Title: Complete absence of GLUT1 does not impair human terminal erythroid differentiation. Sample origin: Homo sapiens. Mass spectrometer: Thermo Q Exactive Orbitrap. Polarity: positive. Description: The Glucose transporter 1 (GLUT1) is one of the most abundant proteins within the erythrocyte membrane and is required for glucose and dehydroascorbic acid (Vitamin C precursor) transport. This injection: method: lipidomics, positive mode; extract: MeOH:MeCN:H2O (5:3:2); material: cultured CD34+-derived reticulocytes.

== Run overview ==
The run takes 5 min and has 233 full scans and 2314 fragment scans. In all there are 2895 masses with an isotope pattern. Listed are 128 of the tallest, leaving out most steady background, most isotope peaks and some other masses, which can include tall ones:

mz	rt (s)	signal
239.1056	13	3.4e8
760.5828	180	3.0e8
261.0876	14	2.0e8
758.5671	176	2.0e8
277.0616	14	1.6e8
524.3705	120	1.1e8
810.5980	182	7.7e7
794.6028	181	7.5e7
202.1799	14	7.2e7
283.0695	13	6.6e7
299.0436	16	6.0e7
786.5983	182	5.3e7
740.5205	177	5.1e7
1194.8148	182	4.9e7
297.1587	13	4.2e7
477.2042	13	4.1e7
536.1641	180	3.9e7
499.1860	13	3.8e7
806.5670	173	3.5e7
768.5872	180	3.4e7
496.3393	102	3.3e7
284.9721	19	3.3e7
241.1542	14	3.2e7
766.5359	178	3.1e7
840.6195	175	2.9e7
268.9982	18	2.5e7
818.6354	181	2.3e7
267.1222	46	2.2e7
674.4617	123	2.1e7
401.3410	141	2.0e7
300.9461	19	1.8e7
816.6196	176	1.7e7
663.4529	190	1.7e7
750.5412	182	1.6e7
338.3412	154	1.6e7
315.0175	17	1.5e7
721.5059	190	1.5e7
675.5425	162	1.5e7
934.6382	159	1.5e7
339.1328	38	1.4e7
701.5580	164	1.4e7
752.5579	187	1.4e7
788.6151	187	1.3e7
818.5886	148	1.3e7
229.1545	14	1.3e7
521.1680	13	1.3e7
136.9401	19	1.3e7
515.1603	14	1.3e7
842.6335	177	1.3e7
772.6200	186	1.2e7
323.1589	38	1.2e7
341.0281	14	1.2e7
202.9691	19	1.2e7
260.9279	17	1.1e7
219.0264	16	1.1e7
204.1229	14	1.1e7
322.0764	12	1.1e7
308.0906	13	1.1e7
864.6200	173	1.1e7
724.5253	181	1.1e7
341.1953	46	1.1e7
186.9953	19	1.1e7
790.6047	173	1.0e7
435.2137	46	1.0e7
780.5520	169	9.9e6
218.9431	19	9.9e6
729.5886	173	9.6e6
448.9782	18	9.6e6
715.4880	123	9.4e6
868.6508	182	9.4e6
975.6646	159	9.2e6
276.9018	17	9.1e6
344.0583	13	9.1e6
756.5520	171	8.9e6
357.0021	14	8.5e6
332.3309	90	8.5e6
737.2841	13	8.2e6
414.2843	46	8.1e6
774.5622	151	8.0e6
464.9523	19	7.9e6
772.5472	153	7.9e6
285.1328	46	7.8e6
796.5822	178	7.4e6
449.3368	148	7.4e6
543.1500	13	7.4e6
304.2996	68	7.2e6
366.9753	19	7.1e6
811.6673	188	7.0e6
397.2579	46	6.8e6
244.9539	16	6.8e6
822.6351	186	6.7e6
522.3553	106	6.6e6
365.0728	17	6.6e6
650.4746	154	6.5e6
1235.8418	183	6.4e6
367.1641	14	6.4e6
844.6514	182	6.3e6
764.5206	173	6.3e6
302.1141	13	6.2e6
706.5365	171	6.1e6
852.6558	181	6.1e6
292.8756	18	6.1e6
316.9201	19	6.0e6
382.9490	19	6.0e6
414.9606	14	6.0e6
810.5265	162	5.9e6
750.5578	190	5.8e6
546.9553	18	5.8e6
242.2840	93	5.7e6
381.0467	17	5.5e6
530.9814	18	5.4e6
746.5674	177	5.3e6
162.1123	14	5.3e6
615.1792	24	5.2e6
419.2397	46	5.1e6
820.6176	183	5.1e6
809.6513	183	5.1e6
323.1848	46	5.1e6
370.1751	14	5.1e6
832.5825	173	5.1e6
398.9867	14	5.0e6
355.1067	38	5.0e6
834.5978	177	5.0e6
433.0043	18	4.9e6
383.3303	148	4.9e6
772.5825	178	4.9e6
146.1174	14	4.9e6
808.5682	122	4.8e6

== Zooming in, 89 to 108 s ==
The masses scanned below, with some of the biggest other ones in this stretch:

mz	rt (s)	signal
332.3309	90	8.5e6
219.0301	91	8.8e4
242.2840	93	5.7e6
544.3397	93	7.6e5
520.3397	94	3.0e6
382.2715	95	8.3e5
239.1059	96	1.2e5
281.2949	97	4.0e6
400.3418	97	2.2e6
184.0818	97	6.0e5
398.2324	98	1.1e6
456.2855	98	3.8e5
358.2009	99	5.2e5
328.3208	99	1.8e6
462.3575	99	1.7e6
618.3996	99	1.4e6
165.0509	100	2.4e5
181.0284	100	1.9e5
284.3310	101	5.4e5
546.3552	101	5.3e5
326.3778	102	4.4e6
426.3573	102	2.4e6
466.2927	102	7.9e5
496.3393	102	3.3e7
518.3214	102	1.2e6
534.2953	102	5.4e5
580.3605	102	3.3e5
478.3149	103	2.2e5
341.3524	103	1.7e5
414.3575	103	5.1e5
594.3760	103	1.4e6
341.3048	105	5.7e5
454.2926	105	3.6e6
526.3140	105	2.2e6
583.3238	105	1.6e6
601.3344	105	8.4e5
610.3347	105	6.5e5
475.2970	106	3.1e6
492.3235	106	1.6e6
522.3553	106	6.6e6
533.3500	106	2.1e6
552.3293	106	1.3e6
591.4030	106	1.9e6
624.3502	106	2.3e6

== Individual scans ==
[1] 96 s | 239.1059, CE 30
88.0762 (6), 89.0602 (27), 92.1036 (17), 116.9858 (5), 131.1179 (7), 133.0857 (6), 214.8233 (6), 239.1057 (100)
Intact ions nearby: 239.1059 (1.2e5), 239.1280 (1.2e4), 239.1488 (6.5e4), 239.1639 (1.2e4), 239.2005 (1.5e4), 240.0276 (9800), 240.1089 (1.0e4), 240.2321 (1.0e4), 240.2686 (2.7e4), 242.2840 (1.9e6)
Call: Tentatively 4-(2-Hydroxyethyl)-1-piperazineethanesulfonic acid, O=S(=O)(O)CCN1CCN(CCO)CC1 (C8H18N2O4S, [M+H]+). This scan alone may not settle the call. The spectrum may be mixed.
Ranked candidates for C8H18N2O4S [M+H]+: 0.51 4-(2-Hydroxyethyl)-1-piperazineethanesulfonic acid, O=S(=O)(O)CCN1CCN(CCO)CC1; 0.49 other
Fragment ions: 239.1057 = precursor; 133.0857 = C6H13O3+; 131.1179 = C6H15N2O+; 89.0602 = C4H9O2+; 88.0762 = C4H10NO+

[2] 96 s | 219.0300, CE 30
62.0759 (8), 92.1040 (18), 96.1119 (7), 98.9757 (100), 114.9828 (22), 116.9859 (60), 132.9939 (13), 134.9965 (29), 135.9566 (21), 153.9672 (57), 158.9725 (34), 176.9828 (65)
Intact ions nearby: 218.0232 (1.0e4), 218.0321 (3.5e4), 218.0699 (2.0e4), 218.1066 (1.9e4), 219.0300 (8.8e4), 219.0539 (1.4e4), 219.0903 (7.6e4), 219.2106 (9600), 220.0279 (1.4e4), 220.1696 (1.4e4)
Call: Likely inorganic or metal-containing ion. The spectrum may be mixed.

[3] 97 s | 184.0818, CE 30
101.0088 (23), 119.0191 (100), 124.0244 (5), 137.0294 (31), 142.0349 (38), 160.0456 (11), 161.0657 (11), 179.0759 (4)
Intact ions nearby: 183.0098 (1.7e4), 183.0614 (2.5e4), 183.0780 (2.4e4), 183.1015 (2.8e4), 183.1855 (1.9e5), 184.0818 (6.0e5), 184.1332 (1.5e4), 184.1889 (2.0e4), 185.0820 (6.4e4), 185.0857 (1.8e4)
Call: Reads as magnesium adduct ion (MgC7H14NO3+).

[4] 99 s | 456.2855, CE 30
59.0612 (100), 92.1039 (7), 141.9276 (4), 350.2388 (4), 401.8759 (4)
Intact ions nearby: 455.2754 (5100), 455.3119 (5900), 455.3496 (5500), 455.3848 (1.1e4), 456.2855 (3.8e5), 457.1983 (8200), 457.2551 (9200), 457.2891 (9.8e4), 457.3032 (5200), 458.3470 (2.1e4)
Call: Candidate ion formulas, none certain: C26H38N3O4+, score 0.11.

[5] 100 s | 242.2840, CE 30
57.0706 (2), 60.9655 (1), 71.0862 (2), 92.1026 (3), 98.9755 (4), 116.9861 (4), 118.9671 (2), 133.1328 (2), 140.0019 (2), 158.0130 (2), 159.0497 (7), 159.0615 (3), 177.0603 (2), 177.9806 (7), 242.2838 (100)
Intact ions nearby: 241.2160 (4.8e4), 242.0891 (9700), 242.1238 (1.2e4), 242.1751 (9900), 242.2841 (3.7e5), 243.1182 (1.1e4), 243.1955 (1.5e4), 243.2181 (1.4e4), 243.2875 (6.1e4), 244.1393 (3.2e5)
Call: Composition C16H36N+; not identified further.

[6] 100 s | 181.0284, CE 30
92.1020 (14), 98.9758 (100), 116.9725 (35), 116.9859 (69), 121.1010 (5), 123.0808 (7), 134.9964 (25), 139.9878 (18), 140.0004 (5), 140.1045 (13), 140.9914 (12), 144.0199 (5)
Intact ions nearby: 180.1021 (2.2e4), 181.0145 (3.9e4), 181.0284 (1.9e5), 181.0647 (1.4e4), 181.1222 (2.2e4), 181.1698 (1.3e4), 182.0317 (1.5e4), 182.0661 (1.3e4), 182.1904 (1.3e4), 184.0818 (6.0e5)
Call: Likely inorganic or metal-containing ion.

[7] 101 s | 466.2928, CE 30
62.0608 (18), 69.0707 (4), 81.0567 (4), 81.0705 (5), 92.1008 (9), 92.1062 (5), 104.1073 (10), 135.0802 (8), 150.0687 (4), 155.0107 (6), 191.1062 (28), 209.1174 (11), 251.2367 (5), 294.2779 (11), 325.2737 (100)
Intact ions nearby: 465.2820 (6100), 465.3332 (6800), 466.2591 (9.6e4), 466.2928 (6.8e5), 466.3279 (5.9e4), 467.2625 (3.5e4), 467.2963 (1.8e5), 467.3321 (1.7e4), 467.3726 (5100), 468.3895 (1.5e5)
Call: lysophosphatidylethanolamine; LPE 17:1; C22H44NO7P; [M+H]+.
Fragment ions: 325.2737 = C20H37O3+; 251.2367 = C17H31O+; 209.1174 = C12H17O3+; 155.0107 = C3H8O5P+; 135.0802 = C9H11O+; 81.0705 = C6H9+; 69.0707 = C5H9+; 62.0608 = C2H8NO+

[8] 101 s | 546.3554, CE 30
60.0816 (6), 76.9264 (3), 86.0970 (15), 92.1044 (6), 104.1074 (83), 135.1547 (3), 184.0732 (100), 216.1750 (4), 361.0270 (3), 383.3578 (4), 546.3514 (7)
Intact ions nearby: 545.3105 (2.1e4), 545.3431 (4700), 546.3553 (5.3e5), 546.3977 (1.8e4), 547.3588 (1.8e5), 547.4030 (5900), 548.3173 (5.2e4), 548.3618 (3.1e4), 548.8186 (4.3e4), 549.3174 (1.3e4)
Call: Fragments are those of a lysophosphatidylcholine. Mass fits LPC 20:3, C28H52NO7P, as [M+H]+. The chain is known only by its carbons and double bonds.
Fragment ions: 546.3514 = precursor; 184.0732 = C5H15NO4P+; 104.1074 = C5H14NO+; 86.0970 = C5H12N+; 60.0816 = C3H10N+

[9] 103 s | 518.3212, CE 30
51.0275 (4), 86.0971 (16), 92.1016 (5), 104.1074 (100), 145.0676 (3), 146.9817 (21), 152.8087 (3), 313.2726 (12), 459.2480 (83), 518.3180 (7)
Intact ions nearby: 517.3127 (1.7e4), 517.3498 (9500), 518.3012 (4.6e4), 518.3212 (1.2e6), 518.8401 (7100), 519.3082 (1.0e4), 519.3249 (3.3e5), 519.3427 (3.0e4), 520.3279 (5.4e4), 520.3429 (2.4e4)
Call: C24H50NO7P, seen as [M+Na]+: LPC 16:0. The spectrum gives chain length, not branching or attachment site. Compound class: lysophosphatidylcholine.
Fragment ions: 518.3180 = precursor; 459.2480 = C21H41NaO7P+ loss of C3H9N; 146.9817 = C2H5NaO4P+; 104.1074 = C5H14NO+; 86.0971 = C5H12N+

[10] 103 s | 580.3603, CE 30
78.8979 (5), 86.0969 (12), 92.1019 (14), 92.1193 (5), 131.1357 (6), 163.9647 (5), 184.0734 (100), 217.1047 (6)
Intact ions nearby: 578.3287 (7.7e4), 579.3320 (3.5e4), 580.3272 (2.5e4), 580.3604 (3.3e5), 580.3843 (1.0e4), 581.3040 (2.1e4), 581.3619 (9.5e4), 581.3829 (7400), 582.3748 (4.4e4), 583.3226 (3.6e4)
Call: Ion formula probably C28H55NO9P+. This scan alone may not settle the call.
Fragment ions: 184.0734 = C5H15NO4P+; 86.0969 = C5H12N+

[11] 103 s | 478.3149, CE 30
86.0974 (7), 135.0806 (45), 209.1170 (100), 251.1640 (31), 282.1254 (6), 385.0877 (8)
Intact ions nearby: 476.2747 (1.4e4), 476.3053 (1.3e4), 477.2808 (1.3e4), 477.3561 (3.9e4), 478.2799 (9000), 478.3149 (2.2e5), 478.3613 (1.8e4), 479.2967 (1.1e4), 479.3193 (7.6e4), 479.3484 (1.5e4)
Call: Tentatively CC(C)OCC(O)COc1ccc(C(C)(C)c2ccc(OCC(O)COC(C)C)cc2)cc1 (C27H40O6, [M+NH4]+). Likely class: Benzene and substituted derivatives.
Ranked candidates for C27H40O6 [M+NH4]+: 0.59 CC(C)OCC(O)COc1ccc(C(C)(C)c2ccc(OCC(O)COC(C)C)cc2)cc1; 0.41 other
Fragment ions: 251.1640 = C15H23O3+; 209.1170 = C12H17O3+; 135.0806 = C9H11O+

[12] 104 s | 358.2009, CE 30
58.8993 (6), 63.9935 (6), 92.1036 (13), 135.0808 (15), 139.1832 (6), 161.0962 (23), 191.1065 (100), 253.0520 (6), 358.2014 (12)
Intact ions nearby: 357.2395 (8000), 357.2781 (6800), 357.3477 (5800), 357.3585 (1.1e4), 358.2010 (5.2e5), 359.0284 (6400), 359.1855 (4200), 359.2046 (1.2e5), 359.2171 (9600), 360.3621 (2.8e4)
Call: Likely Bisphenol A diglycidyl ether, CC(C)(c1ccc(OCC2CO2)cc1)c1ccc(OCC2CO2)cc1 (C21H24O4, [M+NH4]+). Likely class: Benzene and substituted derivatives.
Ranked candidates for C21H24O4 [M+NH4]+: 0.88 Bisphenol A diglycidyl ether, CC(C)(c1ccc(OCC2CO2)cc1)c1ccc(OCC2CO2)cc1; 0.12 other
Fragment ions: 358.2014 = precursor; 191.1065 = C12H15O2+ (*C(C)(C)c1ccc(OCC2CO2)cc1); 161.0962 = C11H13O+; 135.0808 = C9H11O+

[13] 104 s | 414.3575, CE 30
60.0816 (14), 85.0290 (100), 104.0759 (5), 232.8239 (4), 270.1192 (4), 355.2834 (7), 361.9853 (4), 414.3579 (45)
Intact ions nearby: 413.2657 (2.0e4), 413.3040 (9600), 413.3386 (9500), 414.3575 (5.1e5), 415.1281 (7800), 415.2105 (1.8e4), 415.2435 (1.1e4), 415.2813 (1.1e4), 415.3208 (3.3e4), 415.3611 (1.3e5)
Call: Level 3: CAR 17:0 | C24H47NO4 | [M+H]+.
Fragment ions: 414.3579 = precursor; 85.0290 = C4H5O2+; 60.0816 = C3H10N+

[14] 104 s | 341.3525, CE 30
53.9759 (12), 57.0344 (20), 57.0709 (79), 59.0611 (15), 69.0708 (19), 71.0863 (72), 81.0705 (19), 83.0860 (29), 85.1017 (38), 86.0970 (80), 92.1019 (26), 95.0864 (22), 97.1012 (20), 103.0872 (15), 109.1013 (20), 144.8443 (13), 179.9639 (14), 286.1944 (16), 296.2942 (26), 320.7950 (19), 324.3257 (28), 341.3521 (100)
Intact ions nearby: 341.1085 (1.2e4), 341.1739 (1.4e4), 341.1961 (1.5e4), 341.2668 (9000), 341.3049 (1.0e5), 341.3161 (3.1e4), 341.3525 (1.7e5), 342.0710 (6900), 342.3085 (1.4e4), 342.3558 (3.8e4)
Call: Composition C21H45N2O+; not identified further.
Ranked candidates for C21H44N2O [M+H]+: 0.13 N-[3-(dimethylamino)propyl]hexadecanamide, CCCCCCCCCCCCCCCC(=O)NCCCN(C)C; 0.87 other
Fragment ions: 341.3521 = precursor; 109.1013 = C8H13+; 103.0872 = C4H11N2O+; 97.1012 = C7H13+; 95.0864 = C7H11+; 86.0970 = C5H12N+; 85.1017 = C6H13+; 83.0860 = C6H11+; 81.0705 = C6H9+; 71.0863 = C5H11+; 69.0708 = C5H9+; 59.0611 = C2H7N2+; 57.0709 = C4H9+; 57.0344 = C3H5O+

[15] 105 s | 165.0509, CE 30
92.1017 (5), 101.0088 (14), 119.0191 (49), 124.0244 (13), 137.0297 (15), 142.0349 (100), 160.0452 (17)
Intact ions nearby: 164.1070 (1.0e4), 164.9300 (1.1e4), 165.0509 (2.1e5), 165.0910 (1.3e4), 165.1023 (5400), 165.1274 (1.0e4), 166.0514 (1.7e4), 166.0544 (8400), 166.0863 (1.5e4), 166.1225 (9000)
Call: Reads as magnesium adduct ion (MgC6H9N2O2+).

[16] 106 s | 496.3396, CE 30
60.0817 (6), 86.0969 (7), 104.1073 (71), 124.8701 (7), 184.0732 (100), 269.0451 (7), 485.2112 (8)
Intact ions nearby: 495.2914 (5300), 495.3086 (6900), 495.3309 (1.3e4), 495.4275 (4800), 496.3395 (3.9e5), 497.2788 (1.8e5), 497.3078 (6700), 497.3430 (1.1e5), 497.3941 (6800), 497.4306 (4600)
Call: Comes out with scan 9, and together they fit one molecule, C24H50NO7P, as [M+Na]+ there and [M+H]+ here. LPC 16:0, C24H50NO7P, [M+H]+; lysophosphatidylcholine by its class-specific fragments.
Fragment ions: 184.0732 = C5H15NO4P+; 104.1073 = C5H14NO+; 86.0969 = C5H12N+; 60.0817 = C3H10N+

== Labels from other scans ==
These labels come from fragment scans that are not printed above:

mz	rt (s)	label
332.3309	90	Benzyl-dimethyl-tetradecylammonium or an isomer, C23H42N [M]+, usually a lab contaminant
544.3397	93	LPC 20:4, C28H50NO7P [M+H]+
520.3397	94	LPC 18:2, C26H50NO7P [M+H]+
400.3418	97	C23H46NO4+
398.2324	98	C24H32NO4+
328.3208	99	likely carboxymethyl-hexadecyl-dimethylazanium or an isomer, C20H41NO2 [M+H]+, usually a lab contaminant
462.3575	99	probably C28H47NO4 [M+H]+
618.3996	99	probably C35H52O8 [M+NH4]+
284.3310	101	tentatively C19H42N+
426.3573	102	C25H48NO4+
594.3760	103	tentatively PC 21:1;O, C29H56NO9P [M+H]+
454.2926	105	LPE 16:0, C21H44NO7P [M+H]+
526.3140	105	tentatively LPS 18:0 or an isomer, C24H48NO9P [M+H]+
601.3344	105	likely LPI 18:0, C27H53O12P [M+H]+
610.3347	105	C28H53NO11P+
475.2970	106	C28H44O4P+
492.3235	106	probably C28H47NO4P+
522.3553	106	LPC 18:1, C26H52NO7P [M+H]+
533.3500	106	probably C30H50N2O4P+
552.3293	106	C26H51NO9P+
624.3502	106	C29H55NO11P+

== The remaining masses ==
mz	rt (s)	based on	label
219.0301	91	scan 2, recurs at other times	probably an inorganic or metal-containing ion (perhaps background, or a peak's tail)
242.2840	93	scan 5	probably C16H36N+
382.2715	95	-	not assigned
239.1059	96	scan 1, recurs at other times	tentatively 4-(2-Hydroxyethyl)-1-piperazineethanesulfonic acid, C8H18N2O4S [M+H]+ (the spectrum may be mixed), usually a lab contaminant (perhaps background, or a peak's tail)
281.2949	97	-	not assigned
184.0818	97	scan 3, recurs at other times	probably a magnesium adduct ion (perhaps background, or a peak's tail)
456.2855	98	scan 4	not assigned
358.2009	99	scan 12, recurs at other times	likely Bisphenol A diglycidyl ether, C21H24O4 [M+NH4]+, usually a lab contaminant (perhaps background, or a peak's tail)
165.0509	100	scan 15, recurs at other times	probably a magnesium adduct ion (perhaps background, or a peak's tail)
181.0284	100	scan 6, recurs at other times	probably an inorganic or metal-containing ion (perhaps background, or a peak's tail)
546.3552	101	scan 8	LPC 20:3, C28H52NO7P [M+H]+
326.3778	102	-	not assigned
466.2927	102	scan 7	LPE 17:1, C22H44NO7P [M+H]+
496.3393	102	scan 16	LPC 16:0, C24H50NO7P [M+H]+
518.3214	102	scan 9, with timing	probably [M+Na]+ of the molecule that gives 496.3393 (LPC 16:0)
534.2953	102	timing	probably [M+K]+ of the molecule that gives 496.3393 (LPC 16:0)
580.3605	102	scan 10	tentatively C28H55NO9P+
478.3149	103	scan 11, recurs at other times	tentatively CC(C)OCC(O)COc1ccc(C(C)(C)c2ccc(OCC(O)COC(C)C)cc2)cc1, C27H40O6 [M+NH4]+, usually a lab contaminant (perhaps background, or a peak's tail)
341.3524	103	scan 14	C21H45N2O+
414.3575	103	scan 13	CAR 17:0, C24H47NO4 [M+H]+
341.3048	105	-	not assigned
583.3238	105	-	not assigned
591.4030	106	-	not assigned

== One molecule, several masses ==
- At 102 s, 3 masses probably come from one molecule, LPC 16:0 (C24H50NO7P): 496.3393 [M+H]+, 518.3214 [M+Na]+ and 534.2953 [M+K]+.